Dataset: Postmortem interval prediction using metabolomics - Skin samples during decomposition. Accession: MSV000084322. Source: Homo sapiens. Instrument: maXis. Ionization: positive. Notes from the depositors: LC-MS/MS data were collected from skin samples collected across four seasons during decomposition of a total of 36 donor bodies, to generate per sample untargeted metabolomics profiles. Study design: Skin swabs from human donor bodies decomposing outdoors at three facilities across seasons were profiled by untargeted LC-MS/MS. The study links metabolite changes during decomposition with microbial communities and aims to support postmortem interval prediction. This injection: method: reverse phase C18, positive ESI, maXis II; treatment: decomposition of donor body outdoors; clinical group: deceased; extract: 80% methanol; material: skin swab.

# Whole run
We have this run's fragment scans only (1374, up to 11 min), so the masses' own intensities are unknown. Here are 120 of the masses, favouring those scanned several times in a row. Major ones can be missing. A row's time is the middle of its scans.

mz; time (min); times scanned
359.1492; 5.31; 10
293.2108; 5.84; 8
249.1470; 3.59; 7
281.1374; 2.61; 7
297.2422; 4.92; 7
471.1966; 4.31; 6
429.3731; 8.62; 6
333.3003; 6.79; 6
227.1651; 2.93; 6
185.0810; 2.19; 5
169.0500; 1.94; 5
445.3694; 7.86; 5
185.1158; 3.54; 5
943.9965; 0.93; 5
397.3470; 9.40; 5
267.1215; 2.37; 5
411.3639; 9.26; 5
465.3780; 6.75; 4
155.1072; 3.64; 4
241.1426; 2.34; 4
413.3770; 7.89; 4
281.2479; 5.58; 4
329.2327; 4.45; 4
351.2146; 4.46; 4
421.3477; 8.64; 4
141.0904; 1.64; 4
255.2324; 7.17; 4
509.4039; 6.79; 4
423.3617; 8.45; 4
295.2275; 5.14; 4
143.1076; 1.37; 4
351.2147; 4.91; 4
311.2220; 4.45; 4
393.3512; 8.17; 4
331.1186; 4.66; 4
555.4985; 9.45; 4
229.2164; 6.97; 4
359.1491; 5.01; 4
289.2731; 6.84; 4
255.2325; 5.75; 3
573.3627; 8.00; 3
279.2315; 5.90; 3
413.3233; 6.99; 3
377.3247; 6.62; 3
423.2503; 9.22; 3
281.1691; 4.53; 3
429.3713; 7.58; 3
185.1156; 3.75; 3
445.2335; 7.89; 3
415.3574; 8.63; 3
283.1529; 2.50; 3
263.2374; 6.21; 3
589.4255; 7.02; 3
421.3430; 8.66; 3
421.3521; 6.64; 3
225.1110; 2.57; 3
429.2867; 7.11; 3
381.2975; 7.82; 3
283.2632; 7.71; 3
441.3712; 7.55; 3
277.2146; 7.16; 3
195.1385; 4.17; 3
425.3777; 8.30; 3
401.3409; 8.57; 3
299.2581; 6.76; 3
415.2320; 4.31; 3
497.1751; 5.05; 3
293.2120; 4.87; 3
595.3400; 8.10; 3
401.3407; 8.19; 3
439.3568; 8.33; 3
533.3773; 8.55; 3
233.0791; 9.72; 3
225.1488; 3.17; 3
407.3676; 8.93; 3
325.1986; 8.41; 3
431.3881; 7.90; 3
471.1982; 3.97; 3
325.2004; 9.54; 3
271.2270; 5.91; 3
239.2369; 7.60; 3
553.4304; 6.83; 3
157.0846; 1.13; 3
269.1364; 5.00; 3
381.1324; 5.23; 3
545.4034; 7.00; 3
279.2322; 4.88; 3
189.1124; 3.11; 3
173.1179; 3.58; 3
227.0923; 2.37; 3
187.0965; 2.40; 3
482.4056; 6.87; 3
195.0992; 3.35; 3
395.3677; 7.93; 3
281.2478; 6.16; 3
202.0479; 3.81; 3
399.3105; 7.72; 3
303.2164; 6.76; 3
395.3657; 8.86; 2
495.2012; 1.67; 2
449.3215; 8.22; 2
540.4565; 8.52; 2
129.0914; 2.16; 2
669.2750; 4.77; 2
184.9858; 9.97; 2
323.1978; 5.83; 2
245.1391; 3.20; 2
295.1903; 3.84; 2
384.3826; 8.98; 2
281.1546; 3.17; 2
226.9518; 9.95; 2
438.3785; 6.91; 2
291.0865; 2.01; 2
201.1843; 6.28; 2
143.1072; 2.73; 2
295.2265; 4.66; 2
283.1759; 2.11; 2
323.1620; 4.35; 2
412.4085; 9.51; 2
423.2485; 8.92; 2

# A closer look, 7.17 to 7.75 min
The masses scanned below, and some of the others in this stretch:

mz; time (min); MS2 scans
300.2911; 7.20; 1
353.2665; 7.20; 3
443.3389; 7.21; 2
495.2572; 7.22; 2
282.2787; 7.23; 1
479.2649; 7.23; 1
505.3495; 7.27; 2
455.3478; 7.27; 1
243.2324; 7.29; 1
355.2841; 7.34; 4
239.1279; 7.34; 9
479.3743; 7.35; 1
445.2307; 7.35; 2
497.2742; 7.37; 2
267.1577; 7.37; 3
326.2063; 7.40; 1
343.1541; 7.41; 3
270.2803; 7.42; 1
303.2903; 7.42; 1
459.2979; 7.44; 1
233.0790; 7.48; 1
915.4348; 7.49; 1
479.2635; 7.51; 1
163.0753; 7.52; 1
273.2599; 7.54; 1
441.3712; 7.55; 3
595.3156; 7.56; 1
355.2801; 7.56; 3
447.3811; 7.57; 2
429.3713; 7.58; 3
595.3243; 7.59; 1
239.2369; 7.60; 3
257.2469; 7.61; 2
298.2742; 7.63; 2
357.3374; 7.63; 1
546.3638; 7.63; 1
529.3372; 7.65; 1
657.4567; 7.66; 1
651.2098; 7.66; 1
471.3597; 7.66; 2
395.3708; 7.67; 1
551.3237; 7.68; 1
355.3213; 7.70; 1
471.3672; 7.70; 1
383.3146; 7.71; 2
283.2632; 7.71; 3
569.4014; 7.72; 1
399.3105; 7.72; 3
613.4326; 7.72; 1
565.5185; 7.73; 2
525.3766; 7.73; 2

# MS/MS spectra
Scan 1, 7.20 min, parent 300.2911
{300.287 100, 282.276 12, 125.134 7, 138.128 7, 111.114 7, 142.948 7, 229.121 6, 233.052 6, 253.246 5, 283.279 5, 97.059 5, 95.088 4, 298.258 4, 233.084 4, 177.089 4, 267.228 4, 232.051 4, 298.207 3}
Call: Tentative composition C18H38NO2+.

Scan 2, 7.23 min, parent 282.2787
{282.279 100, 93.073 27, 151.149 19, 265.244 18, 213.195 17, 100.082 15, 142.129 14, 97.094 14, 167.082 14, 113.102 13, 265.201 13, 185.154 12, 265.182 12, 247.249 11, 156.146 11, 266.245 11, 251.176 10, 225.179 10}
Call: Tentative composition C18H36NO+. This scan alone may not settle the call. Some main peaks are unassigned, so the spectrum may be mixed.

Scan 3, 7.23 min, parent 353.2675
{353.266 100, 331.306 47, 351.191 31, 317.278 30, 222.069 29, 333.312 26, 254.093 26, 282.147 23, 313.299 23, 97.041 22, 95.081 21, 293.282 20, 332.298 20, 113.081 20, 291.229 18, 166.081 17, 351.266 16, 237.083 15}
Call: Tentative composition C19H38NaO4+. Another ion of the same compound would help confirm this. Some main peaks are unassigned, so the spectrum may be mixed.

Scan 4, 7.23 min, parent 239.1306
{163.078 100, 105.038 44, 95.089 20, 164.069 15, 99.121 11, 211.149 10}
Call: Candidate ion formulas, none certain: C10H23O4S+ 0.09.

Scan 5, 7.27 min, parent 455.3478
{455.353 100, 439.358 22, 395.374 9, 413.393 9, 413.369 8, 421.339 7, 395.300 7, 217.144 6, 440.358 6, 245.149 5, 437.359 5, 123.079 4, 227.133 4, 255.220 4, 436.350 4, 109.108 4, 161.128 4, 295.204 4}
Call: Tentative composition C30H47O3+. This scan alone may not settle the call.

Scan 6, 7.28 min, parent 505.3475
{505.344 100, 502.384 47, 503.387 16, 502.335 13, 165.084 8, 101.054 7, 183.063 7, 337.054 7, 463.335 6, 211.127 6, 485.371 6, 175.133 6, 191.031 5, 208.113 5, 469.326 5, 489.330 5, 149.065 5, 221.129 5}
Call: Losses from the precursor: 2 H2O to 469.326, C2H2O to 463.335.

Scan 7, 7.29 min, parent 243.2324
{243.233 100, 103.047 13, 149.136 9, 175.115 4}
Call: Tentative composition C15H31O2+. This scan alone may not settle the call.

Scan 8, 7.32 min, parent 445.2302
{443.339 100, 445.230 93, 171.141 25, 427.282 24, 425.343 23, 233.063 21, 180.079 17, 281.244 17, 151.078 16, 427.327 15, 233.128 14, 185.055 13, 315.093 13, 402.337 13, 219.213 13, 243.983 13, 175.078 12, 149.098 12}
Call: Tentative composition C20H39NaO7P+. The call may need more than this one scan. Some main peaks are unassigned, so the spectrum may be mixed.

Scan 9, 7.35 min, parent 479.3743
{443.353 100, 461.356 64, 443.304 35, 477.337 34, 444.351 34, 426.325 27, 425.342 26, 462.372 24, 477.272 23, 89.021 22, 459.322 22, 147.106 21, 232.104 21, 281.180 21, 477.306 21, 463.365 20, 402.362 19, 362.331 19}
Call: Losses from the precursor: 2 H2O to 443.353, 3 H2O to 425.342.

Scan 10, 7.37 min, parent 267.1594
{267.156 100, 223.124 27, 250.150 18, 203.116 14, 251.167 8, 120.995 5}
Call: Tentative composition C15H23O4+. This scan alone may not settle the call.

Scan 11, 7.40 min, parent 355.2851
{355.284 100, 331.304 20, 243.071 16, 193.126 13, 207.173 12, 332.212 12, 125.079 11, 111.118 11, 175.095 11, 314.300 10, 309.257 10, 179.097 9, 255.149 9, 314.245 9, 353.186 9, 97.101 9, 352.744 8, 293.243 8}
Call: Tentative composition C21H39O4+. This scan alone may not settle the call.

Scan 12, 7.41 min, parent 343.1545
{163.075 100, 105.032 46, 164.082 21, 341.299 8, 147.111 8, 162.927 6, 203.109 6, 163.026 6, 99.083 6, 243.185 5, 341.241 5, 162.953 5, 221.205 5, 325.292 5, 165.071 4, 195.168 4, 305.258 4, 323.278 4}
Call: [M+H]+ of C20H22O5; best candidate, uncertain: Di(propylene glycol) dibenzoate, CC(COCC(C)OC(=O)c1ccccc1)OC(=O)c1ccccc1. This scan alone may not settle the call. Estimated probability 0.52.
Candidates for C20H22O5 [M+H]+, with the chance of each:
- Di(propylene glycol) dibenzoate, CC(COCC(C)OC(=O)c1ccccc1)OC(=O)c1ccccc1 0.52
- 2-(2-benzoyloxypropoxy)propyl benzoate, CC(COC(=O)c1ccccc1)OCC(C)OC(=O)c1ccccc1 0.07
- 3-(3-benzoyloxypropoxy)propyl benzoate, O=C(OCCCOCCCOC(=O)c1ccccc1)c1ccccc1 0.06
- none of these 0.35
Assigned peaks:
- 203.109: C13H15O2+
- 165.071: C13H9+
- 163.075: C10H11O2+
- 105.032: C7H5O+

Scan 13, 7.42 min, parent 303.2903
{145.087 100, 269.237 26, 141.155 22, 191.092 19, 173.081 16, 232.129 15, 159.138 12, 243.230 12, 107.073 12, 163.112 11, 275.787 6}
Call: Candidate ion formulas, none certain: C18H39O3+ 0.22.

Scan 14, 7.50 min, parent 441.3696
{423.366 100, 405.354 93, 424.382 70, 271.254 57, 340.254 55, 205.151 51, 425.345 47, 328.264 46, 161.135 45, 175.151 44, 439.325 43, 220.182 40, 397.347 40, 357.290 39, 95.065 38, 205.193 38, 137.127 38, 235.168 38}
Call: Tentative composition C30H49O2+. Some main peaks are unassigned, so the spectrum may be mixed.

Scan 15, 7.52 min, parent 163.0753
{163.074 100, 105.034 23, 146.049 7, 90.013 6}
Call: C10H11O2+; most likely C10H10O2 as [M+H]+. No structure assigned. Estimated probability 0.74.
Assigned peaks:
- 163.074: C10H11O2+ precursor
- 105.034: C7H5O+

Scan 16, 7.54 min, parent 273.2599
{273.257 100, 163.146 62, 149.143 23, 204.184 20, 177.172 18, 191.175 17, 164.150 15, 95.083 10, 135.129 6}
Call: Tentative composition C20H33+. This scan alone may not settle the call. Some main peaks are unassigned, so the spectrum may be mixed.

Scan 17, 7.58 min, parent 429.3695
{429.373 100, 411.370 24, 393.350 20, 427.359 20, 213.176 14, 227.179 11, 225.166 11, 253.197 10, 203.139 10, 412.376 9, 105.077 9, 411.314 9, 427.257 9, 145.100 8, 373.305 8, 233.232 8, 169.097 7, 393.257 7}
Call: Tentative composition C29H49O2+. This scan alone may not settle the call.

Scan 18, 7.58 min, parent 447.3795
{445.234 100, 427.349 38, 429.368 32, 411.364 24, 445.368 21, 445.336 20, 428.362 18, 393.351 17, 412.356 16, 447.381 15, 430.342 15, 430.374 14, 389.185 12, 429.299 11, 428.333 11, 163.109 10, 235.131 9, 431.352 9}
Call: Tentative composition C29H51O3+. This scan alone may not settle the call.

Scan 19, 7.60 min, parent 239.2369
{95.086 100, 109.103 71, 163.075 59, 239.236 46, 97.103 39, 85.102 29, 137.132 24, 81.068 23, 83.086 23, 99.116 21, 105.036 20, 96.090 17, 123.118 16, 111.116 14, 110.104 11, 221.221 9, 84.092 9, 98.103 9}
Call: C16H31O+; most likely C16H32O2 as [M+H-H2O]+. No structure assigned. Estimated probability 0.89. Likely class: Fatty Acyls. This scan alone may not settle the call.
Assigned peaks:
- 239.236: C16H31O+ precursor
- 137.132: C10H17+
- 123.118: C9H15+
- 111.116: C8H15+
- 99.116: C7H15+
- 95.086: C7H11+
- 85.102: C6H13+
- 83.086: C6H11+
- 81.068: C6H9+

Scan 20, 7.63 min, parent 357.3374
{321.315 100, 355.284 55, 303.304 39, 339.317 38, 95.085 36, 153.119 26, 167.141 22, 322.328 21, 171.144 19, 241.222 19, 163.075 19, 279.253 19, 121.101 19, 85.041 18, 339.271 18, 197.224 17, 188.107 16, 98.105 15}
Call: Tentative composition C22H45O3+. This scan alone may not settle the call. Some main peaks are unassigned, so the spectrum may be mixed.

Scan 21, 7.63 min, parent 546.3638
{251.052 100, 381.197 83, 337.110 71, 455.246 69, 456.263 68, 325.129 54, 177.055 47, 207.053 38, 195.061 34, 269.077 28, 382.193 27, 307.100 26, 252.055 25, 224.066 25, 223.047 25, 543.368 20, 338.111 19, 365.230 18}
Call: Tentative composition C28H52NO9+. Another ion of the same compound would help confirm this. Some main peaks are unassigned, so the spectrum may be mixed.

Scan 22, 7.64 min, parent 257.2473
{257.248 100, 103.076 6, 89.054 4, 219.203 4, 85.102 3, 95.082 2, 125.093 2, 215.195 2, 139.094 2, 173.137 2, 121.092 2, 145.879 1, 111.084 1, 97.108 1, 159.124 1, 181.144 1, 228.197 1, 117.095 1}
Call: Tentative composition C16H33O2+.

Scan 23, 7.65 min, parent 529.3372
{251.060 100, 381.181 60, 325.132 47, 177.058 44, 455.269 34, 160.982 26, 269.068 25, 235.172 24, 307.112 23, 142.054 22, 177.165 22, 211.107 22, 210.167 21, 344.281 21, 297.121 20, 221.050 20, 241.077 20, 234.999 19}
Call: Tentative composition C28H49O9+. This scan alone may not settle the call. Some main peaks are unassigned, so the spectrum may be mixed.

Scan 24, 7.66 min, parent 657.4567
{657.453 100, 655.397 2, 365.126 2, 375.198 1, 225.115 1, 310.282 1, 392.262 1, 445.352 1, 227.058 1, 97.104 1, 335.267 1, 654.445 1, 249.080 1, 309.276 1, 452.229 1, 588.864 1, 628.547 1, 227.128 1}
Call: Tentative composition C34H66NaO10+. Another ion of the same compound would help confirm this.

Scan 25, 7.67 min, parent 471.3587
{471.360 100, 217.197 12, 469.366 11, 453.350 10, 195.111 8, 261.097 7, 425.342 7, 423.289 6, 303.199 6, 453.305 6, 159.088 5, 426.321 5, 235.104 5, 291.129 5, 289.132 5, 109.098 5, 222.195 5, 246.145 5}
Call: Losses from the precursor: H2O to 453.350.

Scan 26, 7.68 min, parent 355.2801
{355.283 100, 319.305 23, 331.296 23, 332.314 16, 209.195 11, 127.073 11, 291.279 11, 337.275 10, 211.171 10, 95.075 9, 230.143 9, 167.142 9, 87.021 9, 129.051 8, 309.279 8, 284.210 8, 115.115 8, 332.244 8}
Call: Tentative composition C21H39O4+. This scan alone may not settle the call.

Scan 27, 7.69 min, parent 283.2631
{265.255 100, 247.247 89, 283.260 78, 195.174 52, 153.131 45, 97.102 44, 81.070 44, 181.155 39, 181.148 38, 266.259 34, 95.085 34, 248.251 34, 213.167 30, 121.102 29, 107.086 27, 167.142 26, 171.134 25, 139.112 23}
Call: The ion is C18H35O2+.

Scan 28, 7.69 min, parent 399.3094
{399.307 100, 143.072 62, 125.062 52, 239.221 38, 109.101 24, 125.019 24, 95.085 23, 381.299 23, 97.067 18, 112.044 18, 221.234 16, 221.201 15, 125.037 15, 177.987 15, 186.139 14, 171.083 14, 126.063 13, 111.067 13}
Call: Tentative composition C23H43O5+.

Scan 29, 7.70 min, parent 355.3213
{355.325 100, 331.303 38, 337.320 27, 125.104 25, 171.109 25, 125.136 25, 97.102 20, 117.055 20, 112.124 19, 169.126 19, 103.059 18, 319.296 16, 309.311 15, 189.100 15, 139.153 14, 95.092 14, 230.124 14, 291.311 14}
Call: Small ions: 97.102 C7H13+.

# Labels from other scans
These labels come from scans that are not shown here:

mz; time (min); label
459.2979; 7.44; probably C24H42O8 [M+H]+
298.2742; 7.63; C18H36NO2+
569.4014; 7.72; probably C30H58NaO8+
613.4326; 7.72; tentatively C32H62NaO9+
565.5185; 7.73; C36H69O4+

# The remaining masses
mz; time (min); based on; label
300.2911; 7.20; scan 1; tentatively C18H38NO2+
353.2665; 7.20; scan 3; tentatively C19H38NaO4+ (the spectrum may be mixed)
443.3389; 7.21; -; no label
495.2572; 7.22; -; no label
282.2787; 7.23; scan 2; tentatively C18H36NO+ (the spectrum may be mixed)
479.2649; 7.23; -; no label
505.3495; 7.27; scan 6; no label
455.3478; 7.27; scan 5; tentatively C30H47O3+
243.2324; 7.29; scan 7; tentatively C15H31O2+
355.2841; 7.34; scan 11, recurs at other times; tentatively C21H39O4+ (perhaps background, or a peak's tail)
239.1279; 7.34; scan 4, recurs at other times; no label (perhaps background, or a peak's tail)
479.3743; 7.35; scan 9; no label
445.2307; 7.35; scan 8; tentatively C20H39NaO7P+ (the spectrum may be mixed)
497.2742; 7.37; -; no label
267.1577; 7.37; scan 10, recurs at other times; tentatively C15H23O4+ (perhaps background, or a peak's tail)
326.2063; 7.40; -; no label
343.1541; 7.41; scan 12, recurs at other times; tentatively Di(propylene glycol) dibenzoate, C20H22O5 [M+H]+, usually a lab contaminant (perhaps background, or a peak's tail)
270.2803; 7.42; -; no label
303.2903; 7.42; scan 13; no label
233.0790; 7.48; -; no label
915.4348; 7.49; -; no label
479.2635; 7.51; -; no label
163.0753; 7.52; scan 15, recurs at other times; probably C10H10O2 [M+H]+ (perhaps background, or a peak's tail)
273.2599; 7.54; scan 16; tentatively C20H33+ (the spectrum may be mixed)
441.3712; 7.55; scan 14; tentatively C30H49O2+ (the spectrum may be mixed)
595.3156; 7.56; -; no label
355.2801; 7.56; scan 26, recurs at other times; tentatively C21H39O4+ (perhaps background, or a peak's tail)
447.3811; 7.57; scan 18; tentatively C29H51O3+
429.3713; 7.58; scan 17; tentatively C29H49O2+
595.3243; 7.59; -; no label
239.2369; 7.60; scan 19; probably C16H32O2 [M+H-H2O]+
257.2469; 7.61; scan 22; tentatively C16H33O2+
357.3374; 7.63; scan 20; tentatively C22H45O3+ (the spectrum may be mixed)
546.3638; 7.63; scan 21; tentatively C28H52NO9+ (the spectrum may be mixed)
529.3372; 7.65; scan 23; tentatively C28H49O9+ (the spectrum may be mixed)
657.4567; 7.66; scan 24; tentatively C34H66NaO10+
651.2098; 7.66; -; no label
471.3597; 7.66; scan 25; no label
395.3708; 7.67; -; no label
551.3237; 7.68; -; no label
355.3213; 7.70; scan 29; no label
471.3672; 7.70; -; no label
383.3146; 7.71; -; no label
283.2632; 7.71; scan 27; probably C18H35O2+
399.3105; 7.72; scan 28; tentatively C23H43O5+
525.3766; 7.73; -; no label